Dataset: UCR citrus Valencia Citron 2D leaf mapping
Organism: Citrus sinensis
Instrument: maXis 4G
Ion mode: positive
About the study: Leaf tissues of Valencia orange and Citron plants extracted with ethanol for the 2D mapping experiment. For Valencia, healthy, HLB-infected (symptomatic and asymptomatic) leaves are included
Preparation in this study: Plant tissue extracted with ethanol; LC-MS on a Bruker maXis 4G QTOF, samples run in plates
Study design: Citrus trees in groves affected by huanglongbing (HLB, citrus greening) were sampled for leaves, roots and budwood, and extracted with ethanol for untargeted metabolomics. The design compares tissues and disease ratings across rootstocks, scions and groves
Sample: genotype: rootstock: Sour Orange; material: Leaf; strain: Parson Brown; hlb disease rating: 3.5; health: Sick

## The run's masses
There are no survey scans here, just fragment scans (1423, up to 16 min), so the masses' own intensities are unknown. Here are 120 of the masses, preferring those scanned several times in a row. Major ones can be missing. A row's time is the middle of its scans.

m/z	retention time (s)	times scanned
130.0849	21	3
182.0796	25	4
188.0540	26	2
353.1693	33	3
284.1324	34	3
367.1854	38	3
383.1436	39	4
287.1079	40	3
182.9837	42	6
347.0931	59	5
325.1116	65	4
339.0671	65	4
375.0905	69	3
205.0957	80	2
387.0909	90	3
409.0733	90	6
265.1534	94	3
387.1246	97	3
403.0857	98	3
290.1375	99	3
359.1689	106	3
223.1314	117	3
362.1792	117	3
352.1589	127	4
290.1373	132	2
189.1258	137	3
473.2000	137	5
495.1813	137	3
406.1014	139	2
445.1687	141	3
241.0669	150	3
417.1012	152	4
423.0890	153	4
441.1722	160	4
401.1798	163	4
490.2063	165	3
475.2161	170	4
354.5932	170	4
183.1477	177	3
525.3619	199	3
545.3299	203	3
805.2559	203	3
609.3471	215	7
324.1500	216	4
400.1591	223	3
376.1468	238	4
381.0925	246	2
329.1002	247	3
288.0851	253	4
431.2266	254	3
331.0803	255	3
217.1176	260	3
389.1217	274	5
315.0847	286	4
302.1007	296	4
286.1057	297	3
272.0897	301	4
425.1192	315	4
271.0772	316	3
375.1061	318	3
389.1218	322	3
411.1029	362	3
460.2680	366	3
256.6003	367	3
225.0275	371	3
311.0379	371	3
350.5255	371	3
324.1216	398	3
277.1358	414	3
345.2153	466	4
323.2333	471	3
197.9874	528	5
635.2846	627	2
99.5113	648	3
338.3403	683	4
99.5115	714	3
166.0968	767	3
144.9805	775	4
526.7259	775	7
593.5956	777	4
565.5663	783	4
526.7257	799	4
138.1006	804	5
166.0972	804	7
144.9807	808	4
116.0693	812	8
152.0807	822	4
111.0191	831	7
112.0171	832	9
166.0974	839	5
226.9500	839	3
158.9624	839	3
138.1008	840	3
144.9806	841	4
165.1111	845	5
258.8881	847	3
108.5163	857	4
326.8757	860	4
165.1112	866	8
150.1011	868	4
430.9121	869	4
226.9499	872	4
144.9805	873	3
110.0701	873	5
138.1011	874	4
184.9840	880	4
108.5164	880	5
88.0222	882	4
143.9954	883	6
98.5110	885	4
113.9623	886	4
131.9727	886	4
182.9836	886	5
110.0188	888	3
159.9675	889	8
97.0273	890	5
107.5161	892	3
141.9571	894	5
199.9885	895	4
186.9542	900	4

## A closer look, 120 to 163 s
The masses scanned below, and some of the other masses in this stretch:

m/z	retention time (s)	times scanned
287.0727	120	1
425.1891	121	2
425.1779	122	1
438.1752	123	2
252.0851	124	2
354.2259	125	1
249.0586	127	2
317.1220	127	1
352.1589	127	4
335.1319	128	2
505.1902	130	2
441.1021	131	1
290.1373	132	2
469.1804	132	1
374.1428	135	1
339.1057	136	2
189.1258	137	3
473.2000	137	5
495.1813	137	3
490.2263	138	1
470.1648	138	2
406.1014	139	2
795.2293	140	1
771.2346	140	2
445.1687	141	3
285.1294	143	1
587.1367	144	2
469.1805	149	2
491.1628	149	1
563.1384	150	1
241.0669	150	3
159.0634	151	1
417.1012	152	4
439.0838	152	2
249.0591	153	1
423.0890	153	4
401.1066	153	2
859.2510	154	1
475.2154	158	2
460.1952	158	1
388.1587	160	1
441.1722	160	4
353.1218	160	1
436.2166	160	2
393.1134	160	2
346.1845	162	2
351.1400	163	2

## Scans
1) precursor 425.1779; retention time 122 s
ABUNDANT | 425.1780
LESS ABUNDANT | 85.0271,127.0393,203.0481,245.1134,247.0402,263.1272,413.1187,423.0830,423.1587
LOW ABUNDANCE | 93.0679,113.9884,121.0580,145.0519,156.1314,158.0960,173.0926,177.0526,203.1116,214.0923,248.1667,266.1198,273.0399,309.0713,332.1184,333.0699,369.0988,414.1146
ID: Mass differences fit C6H10O5 to 263.1272, C6H12O6 to 245.1134.

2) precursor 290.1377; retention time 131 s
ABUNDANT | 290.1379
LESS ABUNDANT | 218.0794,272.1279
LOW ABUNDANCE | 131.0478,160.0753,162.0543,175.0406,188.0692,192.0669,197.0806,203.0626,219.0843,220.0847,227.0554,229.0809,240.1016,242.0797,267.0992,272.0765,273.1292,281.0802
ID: Likely formula C16H19NO4 ([M+H]+, ion C16H20NO4+).
Candidates for C16H19NO4 [M+H]+, with the chance of each:
- 0.12 Balfourodine, COc1cccc2c(=O)c3c(n(C)c12)OC(C(C)(C)O)C3
- 0.12 COc1cccc2c3c(c(=O)n(C)c12)CC(C(C)(C)O)O3
- 0.07 COc1c2c(nc3c(OC)cccc13)OC(C)(C)C(O)C2
- 0.04 COc1c2c(nc3c(OC)cccc13)OC(C(C)(C)O)C2
- 0.65 not listed
Annotated peaks:
- 131.0478 C9H7O+ loss of C7H13NO3
- 160.0753 C10H10NO+ loss of C6H10O3
- 162.0543 C9H8NO2+ loss of C7H12O2
- 188.0692 C11H10NO2+ loss of C5H10O2
- 192.0669 C10H10NO3+ loss of C6H10O
- 197.0806 C10H13O4+ loss of C6H7N
- 218.0794 C12H12NO3+ loss of C4H8O
- 240.1016 C15H14NO2+
- 242.0797 C14H12NO3+
- 272.1279 C16H18NO3+ loss of H2O
- 290.1379 C16H20NO4+ precursor

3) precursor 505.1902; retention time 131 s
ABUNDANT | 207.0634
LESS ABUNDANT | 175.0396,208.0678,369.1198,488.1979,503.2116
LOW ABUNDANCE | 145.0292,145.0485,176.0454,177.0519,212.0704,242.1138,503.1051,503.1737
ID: Likely formula C22H32O13 ([M+H]+, ion C22H33O13+). Likely class: Fatty Acyls.
Candidates for C22H32O13 [M+H]+, with the chance of each:
- 0.24 COc1cc(C=CC(=O)OCC2OC(OCC(O)C(C)(O)CO)C(O)C(O)C2O)cc(OC)c1O
- 0.10 COc1cc(C=CC(=O)OCC2OC(OCC(C)(O)C(O)CO)C(O)C(O)C2O)cc(OC)c1O
- 0.66 not listed
Annotated peaks:
- 145.0292 C9H5O2+
- 145.0485 C6H9O4+
- 175.0396 C10H7O3+
- 207.0634 C11H11O4+
- 369.1198 C17H21O9+ loss of C5H12O4

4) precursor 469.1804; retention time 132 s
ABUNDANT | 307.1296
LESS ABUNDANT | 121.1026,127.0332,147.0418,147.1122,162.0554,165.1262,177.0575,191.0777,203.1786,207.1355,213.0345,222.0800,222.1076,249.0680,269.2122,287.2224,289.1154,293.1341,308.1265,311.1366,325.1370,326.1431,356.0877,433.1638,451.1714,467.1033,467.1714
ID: Mass differences fit H2O to 451.1714, C6H10O5 to 307.1296, C6H12O6 to 289.1154.

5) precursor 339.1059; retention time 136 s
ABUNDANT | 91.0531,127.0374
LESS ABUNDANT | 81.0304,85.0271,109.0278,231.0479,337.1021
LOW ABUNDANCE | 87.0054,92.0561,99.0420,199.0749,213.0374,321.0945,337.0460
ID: Ion formula C16H19O8+; adduct and structure open.
Annotated peaks:
- 85.0271 C4H5O2+
- 91.0531 C7H7+
- 109.0278 C6H5O2+
- 127.0374 C6H7O3+
- 199.0749 C13H11O2+ loss of C3H8O6
- 213.0374 C9H9O6+ loss of C7H10O2
- 231.0479 C9H11O7+ loss of C7H8O
- 321.0945 C16H17O7+ loss of H2O

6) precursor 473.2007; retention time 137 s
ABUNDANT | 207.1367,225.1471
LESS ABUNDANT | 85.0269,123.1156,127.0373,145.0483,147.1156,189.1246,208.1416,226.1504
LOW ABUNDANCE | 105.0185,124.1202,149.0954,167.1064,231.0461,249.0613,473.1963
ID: Ion formula C22H33O11+; adduct and structure open.
Annotated peaks:
- 85.0269 C4H5O2+
- 105.0185 C3H5O4+
- 123.1156 C9H15+
- 145.0483 C6H9O4+
- 147.1156 C11H15+
- 149.0954 C10H13O+
- 167.1064 C10H15O2+
- 207.1367 C13H19O2+
- 225.1471 C13H21O3+
- 249.0613 C9H13O8+
- 473.1963 C22H33O11+ precursor

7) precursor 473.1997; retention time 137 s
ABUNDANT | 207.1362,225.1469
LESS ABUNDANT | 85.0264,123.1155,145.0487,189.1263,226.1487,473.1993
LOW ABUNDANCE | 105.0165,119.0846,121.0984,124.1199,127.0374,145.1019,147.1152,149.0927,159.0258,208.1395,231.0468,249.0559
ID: Ion formula C22H33O11+; adduct and structure open.
Annotated peaks:
- 119.0846 C9H11+
- 123.1155 C9H15+
- 127.0374 C6H7O3+
- 145.0487 C6H9O4+
- 145.1019 C11H13+
- 147.1152 C11H15+
- 189.1263 C13H17O+
- 207.1362 C13H19O2+
- 225.1469 C13H21O3+
- 249.0559 C16H9O3+
- 473.1993 C22H33O11+ precursor

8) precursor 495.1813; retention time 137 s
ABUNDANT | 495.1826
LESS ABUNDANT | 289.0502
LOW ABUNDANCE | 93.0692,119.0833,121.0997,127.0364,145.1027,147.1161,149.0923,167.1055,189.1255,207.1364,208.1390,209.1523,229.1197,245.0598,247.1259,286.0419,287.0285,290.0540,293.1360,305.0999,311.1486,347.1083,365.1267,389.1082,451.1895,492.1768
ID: Likely formula C22H32O11 ([M+Na]+, ion C22H32NaO11+).
Annotated peaks:
- 93.0692 C7H9+
- 127.0364 C4H8NaO3+
- 147.1161 C11H15+
- 149.0923 C8H14NaO+
- 229.1197 C13H18NaO2+
- 245.0598 C17H9O2+
- 289.0502 C9H14NaO9+
- 347.1083 C16H20NaO7+ loss of C6H12O4
- 451.1895 C21H32NaO9+ loss of CO2
- 495.1826 C22H32NaO11+ precursor

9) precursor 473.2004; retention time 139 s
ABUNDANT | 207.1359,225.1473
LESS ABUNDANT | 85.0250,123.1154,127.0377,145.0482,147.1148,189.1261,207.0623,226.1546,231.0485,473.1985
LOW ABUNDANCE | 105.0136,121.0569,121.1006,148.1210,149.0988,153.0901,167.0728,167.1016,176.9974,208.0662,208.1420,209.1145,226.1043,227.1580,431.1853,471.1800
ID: Elutes with scan 8, and the two masses fit one molecule, C22H32O11, as [M+Na]+ there and [M+H]+ here. That would make the ion C22H33O11+.
Annotated peaks:
- 121.1006 C9H13+
- 123.1154 C9H15+
- 127.0377 C6H7O3+
- 145.0482 C6H9O4+
- 153.0901 C9H13O2+
- 189.1261 C13H17O+
- 207.1359 C13H19O2+
- 225.1473 C13H21O3+
- 231.0485 C9H11O7+
- 473.1985 C22H33O11+ precursor

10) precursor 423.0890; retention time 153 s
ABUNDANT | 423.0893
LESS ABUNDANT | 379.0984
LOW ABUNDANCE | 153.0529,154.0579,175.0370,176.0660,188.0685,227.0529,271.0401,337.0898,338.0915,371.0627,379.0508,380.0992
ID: Likely formula C17H20O11 ([M+Na]+, ion C17H20NaO11+). Likely class: Organooxygen compounds.
Candidates for C17H20O11 [M+Na]+, with the chance of each:
- 0.21 COC(=O)c1ccccc1OC1OC(COC(=O)CC(=O)O)C(O)C(O)C1O (in silico)
- 0.79 not listed
Annotated peaks:
- 153.0529 C6H10NaO3+
- 175.0370 C8H8NaO3+
- 271.0401 C9H12NaO8+ loss of C8H8O3
- 337.0898 C14H18NaO8+ loss of C3H2O3
- 371.0627 C15H15O11+ loss of C2H5Na
- 379.0984 C16H20NaO9+ loss of CO2
- 423.0893 C17H20NaO11+ precursor

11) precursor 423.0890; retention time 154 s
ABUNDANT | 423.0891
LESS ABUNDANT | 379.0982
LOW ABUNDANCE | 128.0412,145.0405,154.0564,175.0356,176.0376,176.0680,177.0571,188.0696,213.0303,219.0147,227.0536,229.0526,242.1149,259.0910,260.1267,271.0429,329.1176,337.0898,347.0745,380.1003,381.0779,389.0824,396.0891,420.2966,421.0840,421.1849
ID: Likely formula C17H20O11 ([M+Na]+, ion C17H20NaO11+).
Annotated peaks:
- 175.0356 C8H8NaO3+
- 219.0147 C7H7O8+
- 337.0898 C14H18NaO8+ loss of C3H2O3
- 379.0982 C16H20NaO9+ loss of CO2
- 381.0779 C15H18NaO10+ loss of C2H2O
- 423.0891 C17H20NaO11+ precursor

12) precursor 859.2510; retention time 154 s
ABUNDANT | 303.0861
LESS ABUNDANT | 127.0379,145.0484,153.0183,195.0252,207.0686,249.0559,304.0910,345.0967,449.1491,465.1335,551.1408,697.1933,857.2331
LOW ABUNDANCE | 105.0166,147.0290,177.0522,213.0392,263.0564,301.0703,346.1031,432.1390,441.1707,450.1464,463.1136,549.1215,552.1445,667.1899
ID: Likely formula C37H46O23 ([M+H]+, ion C37H47O23+). Likely class: Flavonoids.
Annotated peaks:
- 127.0379 C6H7O3+
- 145.0484 C6H9O4+
- 147.0290 C5H7O5+
- 153.0183 C7H5O4+
- 213.0392 C9H9O6+
- 249.0559 C16H9O3+
- 263.0564 C13H11O6+
- 301.0703 C16H13O6+
- 303.0861 C16H15O6+
- 345.0967 C18H17O7+
- 441.1707 C28H25O5+
- 465.1335 C29H21O6+
- 549.1215 C25H25O14+
- 697.1933 C31H37O18+ loss of C6H10O5

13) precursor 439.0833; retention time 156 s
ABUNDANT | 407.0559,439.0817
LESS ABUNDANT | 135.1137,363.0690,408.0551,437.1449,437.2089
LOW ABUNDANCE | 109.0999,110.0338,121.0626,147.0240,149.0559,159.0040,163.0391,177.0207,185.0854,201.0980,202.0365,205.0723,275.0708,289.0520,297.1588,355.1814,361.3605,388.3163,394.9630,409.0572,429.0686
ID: Likely formula C17H20O12 ([M+Na]+, ion C17H20NaO12+). This scan alone may not settle the call.
Annotated peaks:
- 121.0626 C6H10NaO+
- 149.0559 C7H10NaO2+
- 159.0040 C7H4NaO3+
- 163.0391 C9H7O3+
- 205.0723 C8H13O6+
- 289.0520 C9H14NaO9+ loss of C8H6O3
- 407.0559 C16H16NaO11+ loss of CH4O
- 439.0817 C17H20NaO12+ precursor

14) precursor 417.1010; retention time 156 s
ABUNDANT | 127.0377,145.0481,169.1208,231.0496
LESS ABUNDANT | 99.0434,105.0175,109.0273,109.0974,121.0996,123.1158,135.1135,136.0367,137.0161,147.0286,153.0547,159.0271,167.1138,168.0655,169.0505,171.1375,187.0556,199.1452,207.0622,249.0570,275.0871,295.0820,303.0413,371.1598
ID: Elutes with scan 13, and together they fit one molecule, C17H20O12, as [M+Na]+ there and [M+H]+ here. So this ion is probably C17H21O12+.
Annotated peaks:
- 99.0434 C5H7O2+
- 105.0175 C3H5O4+
- 109.0273 C6H5O2+
- 121.0996 C9H13+
- 123.1158 C9H15+
- 127.0377 C6H7O3+
- 145.0481 C6H9O4+
- 147.0286 C5H7O5+
- 153.0547 C8H9O3+
- 169.0505 C8H9O4+
- 169.1208 C10H17O2+
- 231.0496 C9H11O7+ loss of C8H10O5
- 295.0820 C14H15O7+ loss of C3H6O5

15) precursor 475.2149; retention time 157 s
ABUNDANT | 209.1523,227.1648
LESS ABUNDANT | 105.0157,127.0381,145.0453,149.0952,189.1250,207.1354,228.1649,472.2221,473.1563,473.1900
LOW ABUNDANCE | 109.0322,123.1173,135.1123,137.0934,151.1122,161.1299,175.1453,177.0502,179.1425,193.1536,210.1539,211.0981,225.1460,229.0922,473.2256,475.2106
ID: Ion formula probably C22H35O11+. This scan alone may not settle the call.
Annotated peaks:
- 123.1173 C9H15+
- 127.0381 C6H7O3+
- 149.0952 C10H13O+
- 151.1122 C10H15O+
- 179.1425 C12H19O+
- 209.1523 C13H21O2+
- 211.0981 C11H15O4+
- 227.1648 C13H23O3+
- 229.0922 C7H17O8+

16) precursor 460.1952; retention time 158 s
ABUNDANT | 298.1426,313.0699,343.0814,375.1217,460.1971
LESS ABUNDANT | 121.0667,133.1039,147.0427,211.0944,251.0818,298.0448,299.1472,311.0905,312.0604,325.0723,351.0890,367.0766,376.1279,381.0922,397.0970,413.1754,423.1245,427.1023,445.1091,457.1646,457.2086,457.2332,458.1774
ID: Ion formula C24H30NO8+; adduct and structure open. This scan alone may not settle the call.

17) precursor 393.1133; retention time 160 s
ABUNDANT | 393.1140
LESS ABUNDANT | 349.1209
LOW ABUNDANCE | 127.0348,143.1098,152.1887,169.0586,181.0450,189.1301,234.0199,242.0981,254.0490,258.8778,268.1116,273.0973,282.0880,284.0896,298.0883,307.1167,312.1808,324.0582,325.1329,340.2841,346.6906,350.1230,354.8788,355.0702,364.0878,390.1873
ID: Ion formula probably C17H22NaO9+. This scan alone may not settle the call.

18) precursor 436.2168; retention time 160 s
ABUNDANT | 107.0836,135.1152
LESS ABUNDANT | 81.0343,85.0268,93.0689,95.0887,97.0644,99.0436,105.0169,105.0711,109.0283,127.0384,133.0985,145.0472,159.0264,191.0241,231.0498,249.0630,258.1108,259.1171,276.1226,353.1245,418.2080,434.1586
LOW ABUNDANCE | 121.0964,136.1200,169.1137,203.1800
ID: Likely formula C19H30O10 ([M+NH4]+, ion C19H34NO10+).
Candidates for C19H30O10 [M+NH4]+, with the chance of each:
- 0.21 CC(C)C1=CC(OC2OC(COC(=O)CC(=O)O)C(O)C(O)C2O)C(C)(O)CC1
- 0.79 not listed
Annotated peaks:
- 81.0343 C5H5O+
- 93.0689 C7H9+
- 97.0644 C6H9O+
- 99.0436 C5H7O2+
- 105.0169 C3H5O4+
- 105.0711 C8H9+
- 109.0283 C6H5O2+
- 127.0384 C6H7O3+
- 135.1152 C10H15+
- 203.1800 C15H23+
- 231.0498 C9H11O7+
- 259.1171 C12H19O6+ loss of C7H15NO4
- 418.2080 C19H32NO9+ loss of H2O

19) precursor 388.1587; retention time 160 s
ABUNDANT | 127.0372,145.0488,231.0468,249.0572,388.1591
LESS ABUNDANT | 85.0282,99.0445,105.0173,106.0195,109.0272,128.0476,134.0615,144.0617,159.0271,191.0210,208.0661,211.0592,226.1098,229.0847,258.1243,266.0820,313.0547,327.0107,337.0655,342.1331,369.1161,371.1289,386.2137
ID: Ion formula probably C17H26NO9+. This scan alone may not settle the call.

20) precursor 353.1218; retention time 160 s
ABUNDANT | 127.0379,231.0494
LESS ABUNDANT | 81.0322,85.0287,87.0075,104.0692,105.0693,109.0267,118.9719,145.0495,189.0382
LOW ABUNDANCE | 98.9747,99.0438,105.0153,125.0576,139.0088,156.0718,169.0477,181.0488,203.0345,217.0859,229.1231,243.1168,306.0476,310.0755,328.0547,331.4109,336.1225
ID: Ion formula probably C17H21O8+.
Annotated peaks:
- 81.0322 C5H5O+
- 85.0287 C4H5O2+
- 87.0075 C3H3O3+
- 99.0438 C5H7O2+
- 105.0693 C8H9+
- 127.0379 C6H7O3+
- 145.0495 C6H9O4+
- 181.0488 C9H9O4+ loss of C8H12O4
- 189.0382 C7H9O6+ loss of C10H12O2
- 203.0345 C11H7O4+ loss of C6H14O4
- 217.0859 C13H13O3+ loss of C4H8O5
- 229.1231 C15H17O2+ loss of C2H4O6
- 231.0494 C9H11O7+ loss of C8H10O

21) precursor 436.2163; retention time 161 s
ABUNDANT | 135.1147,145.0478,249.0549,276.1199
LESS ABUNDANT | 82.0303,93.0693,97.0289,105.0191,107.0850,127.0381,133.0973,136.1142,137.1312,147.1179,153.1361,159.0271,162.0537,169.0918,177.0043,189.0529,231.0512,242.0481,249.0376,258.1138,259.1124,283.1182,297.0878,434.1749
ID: Ion formula C19H34NO10+; adduct and structure open. This scan alone may not settle the call. Some main peaks are unassigned, so the spectrum may be mixed.

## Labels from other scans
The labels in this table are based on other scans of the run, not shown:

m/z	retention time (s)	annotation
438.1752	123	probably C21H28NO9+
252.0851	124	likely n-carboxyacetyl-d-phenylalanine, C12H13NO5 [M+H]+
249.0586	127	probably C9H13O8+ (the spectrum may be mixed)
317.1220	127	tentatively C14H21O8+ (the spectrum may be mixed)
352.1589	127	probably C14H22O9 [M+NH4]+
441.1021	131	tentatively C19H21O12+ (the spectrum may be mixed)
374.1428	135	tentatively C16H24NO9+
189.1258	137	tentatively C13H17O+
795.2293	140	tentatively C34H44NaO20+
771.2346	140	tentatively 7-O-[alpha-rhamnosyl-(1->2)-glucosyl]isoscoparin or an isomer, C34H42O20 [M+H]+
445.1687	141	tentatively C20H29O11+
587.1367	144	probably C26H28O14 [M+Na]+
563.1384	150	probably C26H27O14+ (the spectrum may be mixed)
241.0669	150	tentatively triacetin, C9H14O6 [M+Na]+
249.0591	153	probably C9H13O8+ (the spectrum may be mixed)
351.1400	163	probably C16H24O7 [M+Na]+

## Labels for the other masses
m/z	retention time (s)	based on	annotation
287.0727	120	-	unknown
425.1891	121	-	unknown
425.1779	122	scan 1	unknown
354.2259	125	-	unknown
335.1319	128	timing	probably [M+H]+ of the molecule that gives 352.1589 (C14H22O9)
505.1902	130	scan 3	probably C22H32O13 [M+H]+
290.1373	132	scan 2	probably C16H19NO4 [M+H]+
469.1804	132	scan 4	unknown
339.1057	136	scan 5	C16H19O8+
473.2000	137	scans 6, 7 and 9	probably C22H32O11 [M+H]+
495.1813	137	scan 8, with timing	probably [M+Na]+ of the molecule that gives 473.2000 (C22H32O11)
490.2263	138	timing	probably [M+NH4]+ of the molecule that gives 473.2000 (C22H32O11)
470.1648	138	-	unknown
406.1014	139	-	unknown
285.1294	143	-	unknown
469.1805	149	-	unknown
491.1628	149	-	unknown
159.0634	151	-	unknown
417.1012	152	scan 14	probably C17H20O12 [M+H]+
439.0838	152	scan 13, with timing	probably [M+Na]+ of the molecule that gives 417.1012 (C17H20O12)
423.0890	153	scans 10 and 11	probably C17H20O11 [M+Na]+
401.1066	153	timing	probably [M+H]+ of the molecule that gives 423.0890 (C17H20O11)
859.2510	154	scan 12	probably C37H46O23 [M+H]+
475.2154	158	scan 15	tentatively C22H35O11+
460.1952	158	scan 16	probably C24H30NO8+
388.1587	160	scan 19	tentatively C17H26NO9+
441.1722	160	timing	probably [M+Na]+ of the molecule that gives 436.2166 (C19H30O10)
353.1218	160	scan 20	tentatively C17H21O8+
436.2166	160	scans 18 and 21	probably C19H30O10 [M+NH4]+
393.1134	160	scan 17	tentatively C17H22NaO9+
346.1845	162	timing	probably [M+NH4]+ of the molecule that gives 351.1400 (C16H24O7)

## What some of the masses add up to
- At 127 s, 2 masses probably come from one molecule, C14H22O9: 352.1589 [M+NH4]+ and 335.1319 [M+H]+.
- At 137 s, 3 masses probably come from one molecule, C22H32O11: 473.2000 [M+H]+, 495.1813 [M+Na]+ and 490.2263 [M+NH4]+.
- At 152 s, 2 masses probably come from one molecule, C17H20O12: 417.1012 [M+H]+ and 439.0838 [M+Na]+.
- At 153 s, 2 masses probably come from one molecule, C17H20O11: 423.0890 [M+Na]+ and 401.1066 [M+H]+.
- At 160 s, 2 masses probably come from one molecule, C19H30O10: 436.2166 [M+NH4]+ and 441.1722 [M+Na]+.
- At 163 s, 2 masses probably come from one molecule, C16H24O7: 351.1400 [M+Na]+ and 346.1845 [M+NH4]+.